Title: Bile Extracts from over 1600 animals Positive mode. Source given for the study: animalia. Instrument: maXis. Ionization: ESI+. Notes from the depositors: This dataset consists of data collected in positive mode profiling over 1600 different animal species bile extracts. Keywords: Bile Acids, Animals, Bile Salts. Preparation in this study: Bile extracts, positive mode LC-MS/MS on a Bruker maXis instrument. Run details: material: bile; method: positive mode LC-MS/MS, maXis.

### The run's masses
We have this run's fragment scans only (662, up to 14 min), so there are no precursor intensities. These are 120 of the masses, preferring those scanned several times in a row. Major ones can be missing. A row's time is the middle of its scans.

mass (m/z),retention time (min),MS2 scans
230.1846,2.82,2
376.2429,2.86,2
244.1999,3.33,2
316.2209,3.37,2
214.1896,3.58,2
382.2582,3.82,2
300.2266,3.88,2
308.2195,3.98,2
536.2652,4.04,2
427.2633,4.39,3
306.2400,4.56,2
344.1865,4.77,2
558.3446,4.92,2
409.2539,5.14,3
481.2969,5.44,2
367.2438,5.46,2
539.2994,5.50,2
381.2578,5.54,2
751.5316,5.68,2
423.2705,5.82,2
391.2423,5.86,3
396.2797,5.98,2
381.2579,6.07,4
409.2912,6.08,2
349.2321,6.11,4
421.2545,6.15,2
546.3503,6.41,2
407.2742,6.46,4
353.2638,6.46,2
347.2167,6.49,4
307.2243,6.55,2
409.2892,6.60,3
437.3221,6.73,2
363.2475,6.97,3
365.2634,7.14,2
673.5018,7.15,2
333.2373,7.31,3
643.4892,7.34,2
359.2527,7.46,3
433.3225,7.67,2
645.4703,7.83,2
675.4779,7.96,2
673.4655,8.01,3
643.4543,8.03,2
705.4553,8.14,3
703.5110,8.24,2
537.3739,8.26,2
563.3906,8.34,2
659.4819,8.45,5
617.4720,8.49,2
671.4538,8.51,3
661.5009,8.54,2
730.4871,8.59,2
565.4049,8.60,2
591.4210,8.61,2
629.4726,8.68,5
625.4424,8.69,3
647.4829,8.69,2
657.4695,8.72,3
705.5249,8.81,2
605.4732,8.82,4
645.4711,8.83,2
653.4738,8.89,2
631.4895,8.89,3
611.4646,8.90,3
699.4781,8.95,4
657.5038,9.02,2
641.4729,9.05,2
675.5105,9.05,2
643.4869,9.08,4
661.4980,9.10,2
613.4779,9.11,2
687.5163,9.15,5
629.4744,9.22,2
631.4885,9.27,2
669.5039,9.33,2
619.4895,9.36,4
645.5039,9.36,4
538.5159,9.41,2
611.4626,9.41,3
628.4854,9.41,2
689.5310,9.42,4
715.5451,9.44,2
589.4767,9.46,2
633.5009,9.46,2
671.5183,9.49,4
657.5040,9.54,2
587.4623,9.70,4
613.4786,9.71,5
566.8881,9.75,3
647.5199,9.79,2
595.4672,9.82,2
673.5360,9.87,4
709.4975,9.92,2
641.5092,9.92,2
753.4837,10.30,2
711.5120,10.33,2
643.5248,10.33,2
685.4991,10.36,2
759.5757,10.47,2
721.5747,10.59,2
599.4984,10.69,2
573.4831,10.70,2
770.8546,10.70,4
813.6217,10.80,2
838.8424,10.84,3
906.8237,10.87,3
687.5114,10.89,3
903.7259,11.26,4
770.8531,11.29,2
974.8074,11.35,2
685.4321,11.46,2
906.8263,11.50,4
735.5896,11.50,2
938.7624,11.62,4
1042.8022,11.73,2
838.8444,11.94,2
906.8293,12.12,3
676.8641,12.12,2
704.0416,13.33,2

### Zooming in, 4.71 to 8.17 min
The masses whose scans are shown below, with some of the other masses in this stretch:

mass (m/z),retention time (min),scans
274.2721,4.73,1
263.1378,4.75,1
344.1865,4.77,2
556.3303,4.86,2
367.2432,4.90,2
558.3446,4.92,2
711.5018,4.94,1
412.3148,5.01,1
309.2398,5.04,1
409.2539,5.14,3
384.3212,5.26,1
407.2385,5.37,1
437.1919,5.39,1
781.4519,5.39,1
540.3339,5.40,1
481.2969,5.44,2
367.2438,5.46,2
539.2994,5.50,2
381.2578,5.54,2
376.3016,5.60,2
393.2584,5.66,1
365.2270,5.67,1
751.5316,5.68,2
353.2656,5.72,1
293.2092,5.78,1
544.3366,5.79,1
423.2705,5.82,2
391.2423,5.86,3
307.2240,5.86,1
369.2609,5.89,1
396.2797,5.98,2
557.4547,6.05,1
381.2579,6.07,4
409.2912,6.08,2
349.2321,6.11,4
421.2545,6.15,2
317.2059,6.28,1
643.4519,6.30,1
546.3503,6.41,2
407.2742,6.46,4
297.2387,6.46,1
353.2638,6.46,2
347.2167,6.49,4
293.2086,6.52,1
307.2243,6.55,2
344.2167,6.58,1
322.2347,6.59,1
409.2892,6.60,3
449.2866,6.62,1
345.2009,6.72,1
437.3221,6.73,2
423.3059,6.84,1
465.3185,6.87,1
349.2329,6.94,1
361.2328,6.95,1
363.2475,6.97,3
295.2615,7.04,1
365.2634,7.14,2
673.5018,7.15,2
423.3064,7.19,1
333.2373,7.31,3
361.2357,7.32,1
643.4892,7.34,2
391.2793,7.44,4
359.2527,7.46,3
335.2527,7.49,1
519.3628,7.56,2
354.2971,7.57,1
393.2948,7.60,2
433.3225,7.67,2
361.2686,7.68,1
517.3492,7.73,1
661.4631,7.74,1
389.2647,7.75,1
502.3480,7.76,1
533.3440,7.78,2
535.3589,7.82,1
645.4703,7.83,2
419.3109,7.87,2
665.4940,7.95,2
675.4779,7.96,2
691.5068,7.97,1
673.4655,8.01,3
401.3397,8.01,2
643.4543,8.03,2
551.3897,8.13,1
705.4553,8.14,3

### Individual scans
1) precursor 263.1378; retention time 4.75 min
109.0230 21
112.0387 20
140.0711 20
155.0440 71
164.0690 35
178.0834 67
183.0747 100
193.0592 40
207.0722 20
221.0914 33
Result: Ion formula probably C14H19N2O3+. This ion alone may not settle the call.
Peaks: 112.0387 C5H6NO2+ loss of C9H13NO; 140.0711 C7H10NO2+ loss of C7H9NO; 155.0440 C6H7N2O3+ loss of C8H12; 164.0690 C9H10NO2+ loss of C5H9NO; 183.0747 C8H11N2O3+ loss of C6H8; 193.0592 C9H9N2O3+ loss of C5H10; 221.0914 C11H13N2O3+ loss of C3H6

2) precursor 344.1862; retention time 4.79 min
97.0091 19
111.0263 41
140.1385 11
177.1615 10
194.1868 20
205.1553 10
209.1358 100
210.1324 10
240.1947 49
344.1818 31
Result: Ion formula probably C17H30NO4S+. A better scan would help confirm this.
Peaks: 97.0091 C5H5S+; 111.0263 C6H7S+; 209.1358 C13H21S+ loss of C4H9NO4; 210.1324 C12H20NS+ loss of C5H10O4; 240.1947 C14H26NO2+ loss of C3H4O2S

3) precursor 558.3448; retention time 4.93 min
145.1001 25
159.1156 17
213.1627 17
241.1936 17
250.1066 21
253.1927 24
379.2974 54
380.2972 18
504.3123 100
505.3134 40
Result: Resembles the [M+H]+ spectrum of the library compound (CC(CCC(=O)NCCS(=O)(=O)O)C1C(O)CC2C3C(O)CC4CC(O)CCC4(C)C3CCC21C, m/z 516.2990); the precursor differs by +C3H6. Likely C29H51NO7S, observed as [M+H]+. The formula is firmer than the structure.
Peaks: 145.1001 C11H13+; 159.1156 C12H15+; 213.1627 C16H21+; 241.1936 C18H25+; 250.1066 C13H16NO4+; 253.1927 C19H25+; 379.2974 C27H39O+; 504.3123 C29H46NO4S+ loss of 3 H2O

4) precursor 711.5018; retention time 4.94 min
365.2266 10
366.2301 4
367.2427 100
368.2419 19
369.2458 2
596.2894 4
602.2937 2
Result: Ion formula probably C38H72NaO10+. This ion alone may not settle the call.

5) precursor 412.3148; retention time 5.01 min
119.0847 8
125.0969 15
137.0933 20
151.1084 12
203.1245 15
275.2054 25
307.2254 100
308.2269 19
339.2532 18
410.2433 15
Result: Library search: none. Candidate ion formulas, none certain: C22H42N3O4+ 0.16.

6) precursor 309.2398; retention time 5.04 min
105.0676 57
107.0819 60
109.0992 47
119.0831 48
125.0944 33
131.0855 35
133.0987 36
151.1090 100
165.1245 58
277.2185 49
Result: Ion formula probably C22H30N+. What was isolated is the M+1 isotope of that ion.

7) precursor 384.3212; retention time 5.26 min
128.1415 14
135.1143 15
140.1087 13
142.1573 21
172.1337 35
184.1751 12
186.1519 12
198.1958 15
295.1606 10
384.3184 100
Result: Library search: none. No confident formula. Small ions: 142.1573 C9H20N+.

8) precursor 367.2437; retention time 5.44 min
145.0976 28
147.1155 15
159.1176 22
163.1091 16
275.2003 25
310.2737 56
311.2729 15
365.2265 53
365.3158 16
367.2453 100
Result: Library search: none. No confident formula.

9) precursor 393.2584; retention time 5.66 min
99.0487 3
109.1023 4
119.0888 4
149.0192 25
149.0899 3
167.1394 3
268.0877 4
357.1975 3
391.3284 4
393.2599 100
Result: Ion formula C21H38NaO5+; adduct and structure open. This ion alone may not settle the call.

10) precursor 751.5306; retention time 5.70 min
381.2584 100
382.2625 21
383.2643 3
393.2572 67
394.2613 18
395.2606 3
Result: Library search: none. Candidate ion formulas, none certain: C43H75O10+ 0.18.

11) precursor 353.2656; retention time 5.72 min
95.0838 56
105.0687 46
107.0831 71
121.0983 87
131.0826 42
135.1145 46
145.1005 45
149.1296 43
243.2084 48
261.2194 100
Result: Ion formula C21H37O4+; adduct and structure open. A better scan would help confirm this. Much of the strong signal is not assigned to this ion.

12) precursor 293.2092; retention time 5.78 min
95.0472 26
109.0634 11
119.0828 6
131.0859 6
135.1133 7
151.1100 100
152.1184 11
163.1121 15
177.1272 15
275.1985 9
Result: Ion formula probably C18H29O3+.
Ranked candidates for C18H28O3 [M+H]+: 5% 12,13(S)-EOTrE, CCC=CCC1OC1=CC=CCCCCCCCC(=O)O; 95% other
Peaks: 109.0634 C7H9O+ loss of C11H20O2; 131.0859 C10H11+ loss of C8H18O3; 151.1100 C10H15O+ loss of C8H14O2; 163.1121 C11H15O+ loss of C7H14O2; 177.1272 C12H17O+ loss of C6H12O2; 275.1985 C18H27O2+ loss of H2O

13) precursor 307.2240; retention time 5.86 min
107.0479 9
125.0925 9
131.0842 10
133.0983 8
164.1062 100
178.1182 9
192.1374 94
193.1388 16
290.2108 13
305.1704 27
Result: Ion formula probably C19H31O3+. A better scan would help confirm this. Much of the strong signal is not assigned to this ion.

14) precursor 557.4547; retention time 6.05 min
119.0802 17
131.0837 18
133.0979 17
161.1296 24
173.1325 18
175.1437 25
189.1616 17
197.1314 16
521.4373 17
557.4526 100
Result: Ion formula probably C36H61O4+. A better scan would help confirm this.

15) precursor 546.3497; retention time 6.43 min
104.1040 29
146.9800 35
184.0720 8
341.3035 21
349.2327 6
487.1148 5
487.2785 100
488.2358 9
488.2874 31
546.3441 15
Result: C26H54NO7P, [M+Na]+: LPC 18:0 or an isomer (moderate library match). The spectrum gives chain length, not branching or attachment site.
Peaks: 341.3035 C21H41O3+; 487.2785 C23H45NaO7P+ loss of C3H9N

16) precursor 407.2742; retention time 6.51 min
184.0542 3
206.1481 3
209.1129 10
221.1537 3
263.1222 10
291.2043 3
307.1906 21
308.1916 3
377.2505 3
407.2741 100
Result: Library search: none. Candidate ion formulas, none certain: C19H39N2O7+ 0.10.

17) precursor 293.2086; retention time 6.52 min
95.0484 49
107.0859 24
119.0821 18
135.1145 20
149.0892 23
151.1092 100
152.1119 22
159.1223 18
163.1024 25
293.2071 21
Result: Ion formula probably C18H29O3+. Much of the strong signal is not assigned to this ion.

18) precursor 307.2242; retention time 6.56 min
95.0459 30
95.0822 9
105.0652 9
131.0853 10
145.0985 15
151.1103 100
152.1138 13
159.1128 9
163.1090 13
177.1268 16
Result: Ion formula probably C19H31O3+. A better scan would help confirm this.
Peaks: 131.0853 C10H11+ loss of C9H20O3; 151.1103 C10H15O+ loss of C9H16O2; 177.1268 C12H17O+ loss of C7H14O2

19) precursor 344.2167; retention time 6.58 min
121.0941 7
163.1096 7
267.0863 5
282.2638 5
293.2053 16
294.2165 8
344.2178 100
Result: Ion formula probably C19H31NNaO3+. This ion alone may not settle the call.

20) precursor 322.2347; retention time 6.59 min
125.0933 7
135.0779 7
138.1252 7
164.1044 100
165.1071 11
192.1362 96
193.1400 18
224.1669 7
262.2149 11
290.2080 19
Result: Ion formula probably C19H32NO3+. A better scan would help confirm this. Much of the strong signal is not assigned to this ion.

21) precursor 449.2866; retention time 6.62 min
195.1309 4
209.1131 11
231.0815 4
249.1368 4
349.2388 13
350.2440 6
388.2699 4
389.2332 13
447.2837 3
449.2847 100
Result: Ion formula probably C26H41O6+. This ion alone may not settle the call.
Peaks: 231.0815 C17H11O+; 349.2388 C21H33O4+ loss of C5H8O2; 389.2332 C23H33O5+ loss of C3H8O; 449.2847 C26H41O6+ (precursor)

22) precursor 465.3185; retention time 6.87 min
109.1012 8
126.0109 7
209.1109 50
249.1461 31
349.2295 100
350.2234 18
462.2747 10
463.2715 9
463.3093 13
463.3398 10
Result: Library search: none. No confident formula. Small ions: 109.1012 C8H13+.

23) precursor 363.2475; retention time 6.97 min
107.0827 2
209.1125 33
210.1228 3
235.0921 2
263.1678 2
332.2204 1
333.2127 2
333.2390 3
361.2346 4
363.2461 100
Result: Ion formula probably C20H36NaO4+. A better scan would help confirm this.
Peaks: 209.1125 C10H18NaO3+ loss of C10H18O; 235.0921 C11H16NaO4+ loss of C9H20; 333.2390 C19H34NaO3+ loss of CH2O; 363.2461 C20H36NaO4+ (precursor)

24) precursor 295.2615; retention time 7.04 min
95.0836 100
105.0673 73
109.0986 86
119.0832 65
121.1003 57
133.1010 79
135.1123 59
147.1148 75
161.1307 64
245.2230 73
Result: Ion formula C19H35O2+; adduct and structure open. A better scan would help confirm this. Much of the strong signal is not assigned to this ion.

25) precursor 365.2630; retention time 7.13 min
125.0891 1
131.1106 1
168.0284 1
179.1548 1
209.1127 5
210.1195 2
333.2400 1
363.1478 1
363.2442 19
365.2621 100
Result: Ion formula C20H38NaO4+; adduct and structure open. This ion alone may not settle the call.

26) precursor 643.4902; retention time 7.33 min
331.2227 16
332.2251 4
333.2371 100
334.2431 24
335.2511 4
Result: Ion formula probably C38H68NaO6+. This ion alone may not settle the call.
Peaks: 331.2227 C19H32NaO3+; 333.2371 C19H34NaO3+

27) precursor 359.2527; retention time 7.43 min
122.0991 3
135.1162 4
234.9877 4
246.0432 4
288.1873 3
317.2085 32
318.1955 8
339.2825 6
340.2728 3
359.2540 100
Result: Ion formula C21H36NaO3+; adduct and structure open. This ion alone may not settle the call.
Peaks: 135.1162 C10H15+; 317.2085 C18H30NaO3+ loss of C3H6; 359.2540 C21H36NaO3+ (precursor)

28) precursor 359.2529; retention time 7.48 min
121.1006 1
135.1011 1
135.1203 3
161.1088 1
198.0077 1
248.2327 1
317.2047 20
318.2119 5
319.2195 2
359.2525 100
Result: Ion formula probably C21H36NaO3+. This ion alone may not settle the call.

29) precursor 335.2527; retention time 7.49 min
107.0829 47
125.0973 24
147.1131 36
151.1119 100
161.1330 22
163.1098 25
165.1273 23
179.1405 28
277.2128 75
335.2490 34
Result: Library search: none. No confident formula. Small ions: 161.1330 C12H17+, 125.0973 C8H13O+.

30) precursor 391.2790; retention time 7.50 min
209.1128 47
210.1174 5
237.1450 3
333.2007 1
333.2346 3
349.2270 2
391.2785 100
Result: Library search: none. Candidate ion formulas, none certain: C19H39N2O6+ 0.28.

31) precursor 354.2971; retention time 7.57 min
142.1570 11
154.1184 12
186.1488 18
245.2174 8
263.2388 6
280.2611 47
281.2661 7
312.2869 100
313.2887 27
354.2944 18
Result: C21H40NO3+; most likely C21H39NO3 as [M+H]+. No structure assigned. A better scan would help confirm this.
Peaks: 186.1488 C10H20NO2+ loss of C11H20O; 263.2388 C18H31O+ loss of C3H9NO2; 280.2611 C18H34NO+ loss of C3H6O2; 312.2869 C19H38NO2+ loss of C2H2O

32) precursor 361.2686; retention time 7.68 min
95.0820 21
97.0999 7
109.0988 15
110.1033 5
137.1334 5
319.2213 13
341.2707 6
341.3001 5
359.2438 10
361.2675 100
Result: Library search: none. No confident formula. Precursor loses C3H6 to 319.2213. Small ions: 137.1334 C10H17+, 97.0999 C7H13+.

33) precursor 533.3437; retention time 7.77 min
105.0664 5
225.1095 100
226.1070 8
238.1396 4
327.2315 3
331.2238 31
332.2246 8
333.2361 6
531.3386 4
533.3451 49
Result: C29H50NaO7+; most likely C29H50O7 as [M+Na]+. No structure assigned.
Peaks: 225.1095 C10H18NaO4+

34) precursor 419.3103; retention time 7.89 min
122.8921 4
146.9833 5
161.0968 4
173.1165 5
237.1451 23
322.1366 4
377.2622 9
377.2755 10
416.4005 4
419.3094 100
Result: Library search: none. Candidate ion formulas, none certain: C21H43N2O6+ 0.24. Precursor loses C3H6 to 377.2622.

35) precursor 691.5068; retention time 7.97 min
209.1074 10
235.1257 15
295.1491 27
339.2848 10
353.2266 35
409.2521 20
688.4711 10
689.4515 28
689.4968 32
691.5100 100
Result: Ion formula probably C39H72NaO8+. A better scan would help confirm this.

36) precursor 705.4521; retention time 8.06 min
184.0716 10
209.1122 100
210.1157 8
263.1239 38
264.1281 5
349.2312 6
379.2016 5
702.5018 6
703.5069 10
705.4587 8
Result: Ion formula probably C40H66O8P+. This ion alone may not settle the call. Much of the strong signal is not assigned to this ion.

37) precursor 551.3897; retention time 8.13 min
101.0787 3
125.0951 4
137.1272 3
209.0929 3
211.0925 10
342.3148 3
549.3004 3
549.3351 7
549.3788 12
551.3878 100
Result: Ion formula probably C30H56NaO7+. A better scan would help confirm this.

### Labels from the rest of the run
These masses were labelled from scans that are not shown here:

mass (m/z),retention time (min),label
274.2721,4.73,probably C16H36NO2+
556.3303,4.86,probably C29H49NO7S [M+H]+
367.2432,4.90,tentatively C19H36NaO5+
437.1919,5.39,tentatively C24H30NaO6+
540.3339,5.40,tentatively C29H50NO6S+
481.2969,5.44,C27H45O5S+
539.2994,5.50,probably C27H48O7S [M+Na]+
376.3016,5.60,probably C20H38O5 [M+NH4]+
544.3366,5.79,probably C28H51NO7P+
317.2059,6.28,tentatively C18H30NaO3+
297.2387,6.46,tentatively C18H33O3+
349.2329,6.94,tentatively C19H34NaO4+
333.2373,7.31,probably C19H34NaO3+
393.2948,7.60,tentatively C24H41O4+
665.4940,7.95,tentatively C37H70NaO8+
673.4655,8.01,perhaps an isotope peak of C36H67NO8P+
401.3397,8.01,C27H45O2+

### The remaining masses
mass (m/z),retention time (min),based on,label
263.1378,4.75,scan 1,tentatively C14H19N2O3+
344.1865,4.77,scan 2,tentatively C17H30NO4S+
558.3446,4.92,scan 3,probably C29H51NO7S [M+H]+
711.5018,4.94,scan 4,tentatively C38H72NaO10+
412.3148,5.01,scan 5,unassigned
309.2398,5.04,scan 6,perhaps an isotope peak of C22H30N+
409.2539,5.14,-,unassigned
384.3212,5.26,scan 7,unassigned
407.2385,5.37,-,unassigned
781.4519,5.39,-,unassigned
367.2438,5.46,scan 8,unassigned
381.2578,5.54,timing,probably [M+Na]+ of the molecule that gives 376.3016 (C20H38O5)
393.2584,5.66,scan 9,probably C21H38NaO5+
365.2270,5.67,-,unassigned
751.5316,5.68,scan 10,unassigned
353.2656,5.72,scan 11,probably C21H37O4+ (the spectrum may be mixed)
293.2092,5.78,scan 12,tentatively C18H29O3+
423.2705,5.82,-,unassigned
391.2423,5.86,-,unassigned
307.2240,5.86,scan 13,tentatively C19H31O3+ (the spectrum may be mixed)
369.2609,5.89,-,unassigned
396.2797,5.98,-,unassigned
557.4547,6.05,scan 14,tentatively C36H61O4+
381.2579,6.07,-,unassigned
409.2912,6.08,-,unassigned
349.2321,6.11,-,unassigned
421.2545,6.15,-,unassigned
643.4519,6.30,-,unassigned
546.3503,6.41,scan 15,"tentatively LPC 18:0 or an isomer, C26H54NO7P [M+Na]+"
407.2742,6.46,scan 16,unassigned
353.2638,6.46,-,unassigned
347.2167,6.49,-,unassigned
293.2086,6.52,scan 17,tentatively C18H29O3+ (the spectrum may be mixed)
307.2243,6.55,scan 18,tentatively C19H31O3+
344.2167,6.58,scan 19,tentatively C19H31NNaO3+
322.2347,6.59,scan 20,tentatively C19H32NO3+ (the spectrum may be mixed)
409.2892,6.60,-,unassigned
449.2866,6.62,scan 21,tentatively C26H41O6+
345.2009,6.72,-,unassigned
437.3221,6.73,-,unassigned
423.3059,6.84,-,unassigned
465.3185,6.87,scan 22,unassigned
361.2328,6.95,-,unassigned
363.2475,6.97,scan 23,tentatively C20H36NaO4+
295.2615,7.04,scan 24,probably C19H35O2+ (the spectrum may be mixed)
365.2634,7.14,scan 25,probably C20H38NaO4+
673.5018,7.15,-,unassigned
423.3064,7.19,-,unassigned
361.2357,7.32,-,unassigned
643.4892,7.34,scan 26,tentatively C38H68NaO6+
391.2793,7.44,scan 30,unassigned
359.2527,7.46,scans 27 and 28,probably C21H36NaO3+
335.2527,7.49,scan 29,unassigned
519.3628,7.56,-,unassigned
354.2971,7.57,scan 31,probably C21H39NO3 [M+H]+
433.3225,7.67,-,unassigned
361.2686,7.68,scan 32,unassigned
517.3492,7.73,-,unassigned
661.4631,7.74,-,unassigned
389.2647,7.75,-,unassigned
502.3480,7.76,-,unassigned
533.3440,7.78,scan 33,probably C29H50O7 [M+Na]+
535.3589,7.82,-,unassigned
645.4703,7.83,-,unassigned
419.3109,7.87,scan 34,unassigned
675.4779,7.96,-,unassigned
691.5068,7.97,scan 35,tentatively C39H72NaO8+
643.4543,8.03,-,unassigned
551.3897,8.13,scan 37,tentatively C30H56NaO7+
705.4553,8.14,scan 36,tentatively C40H66O8P+ (the spectrum may be mixed)

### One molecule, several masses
- At 5.60 min, 2 masses probably come from one molecule, C20H38O5: 376.3016 [M+NH4]+ and 381.2578 [M+Na]+.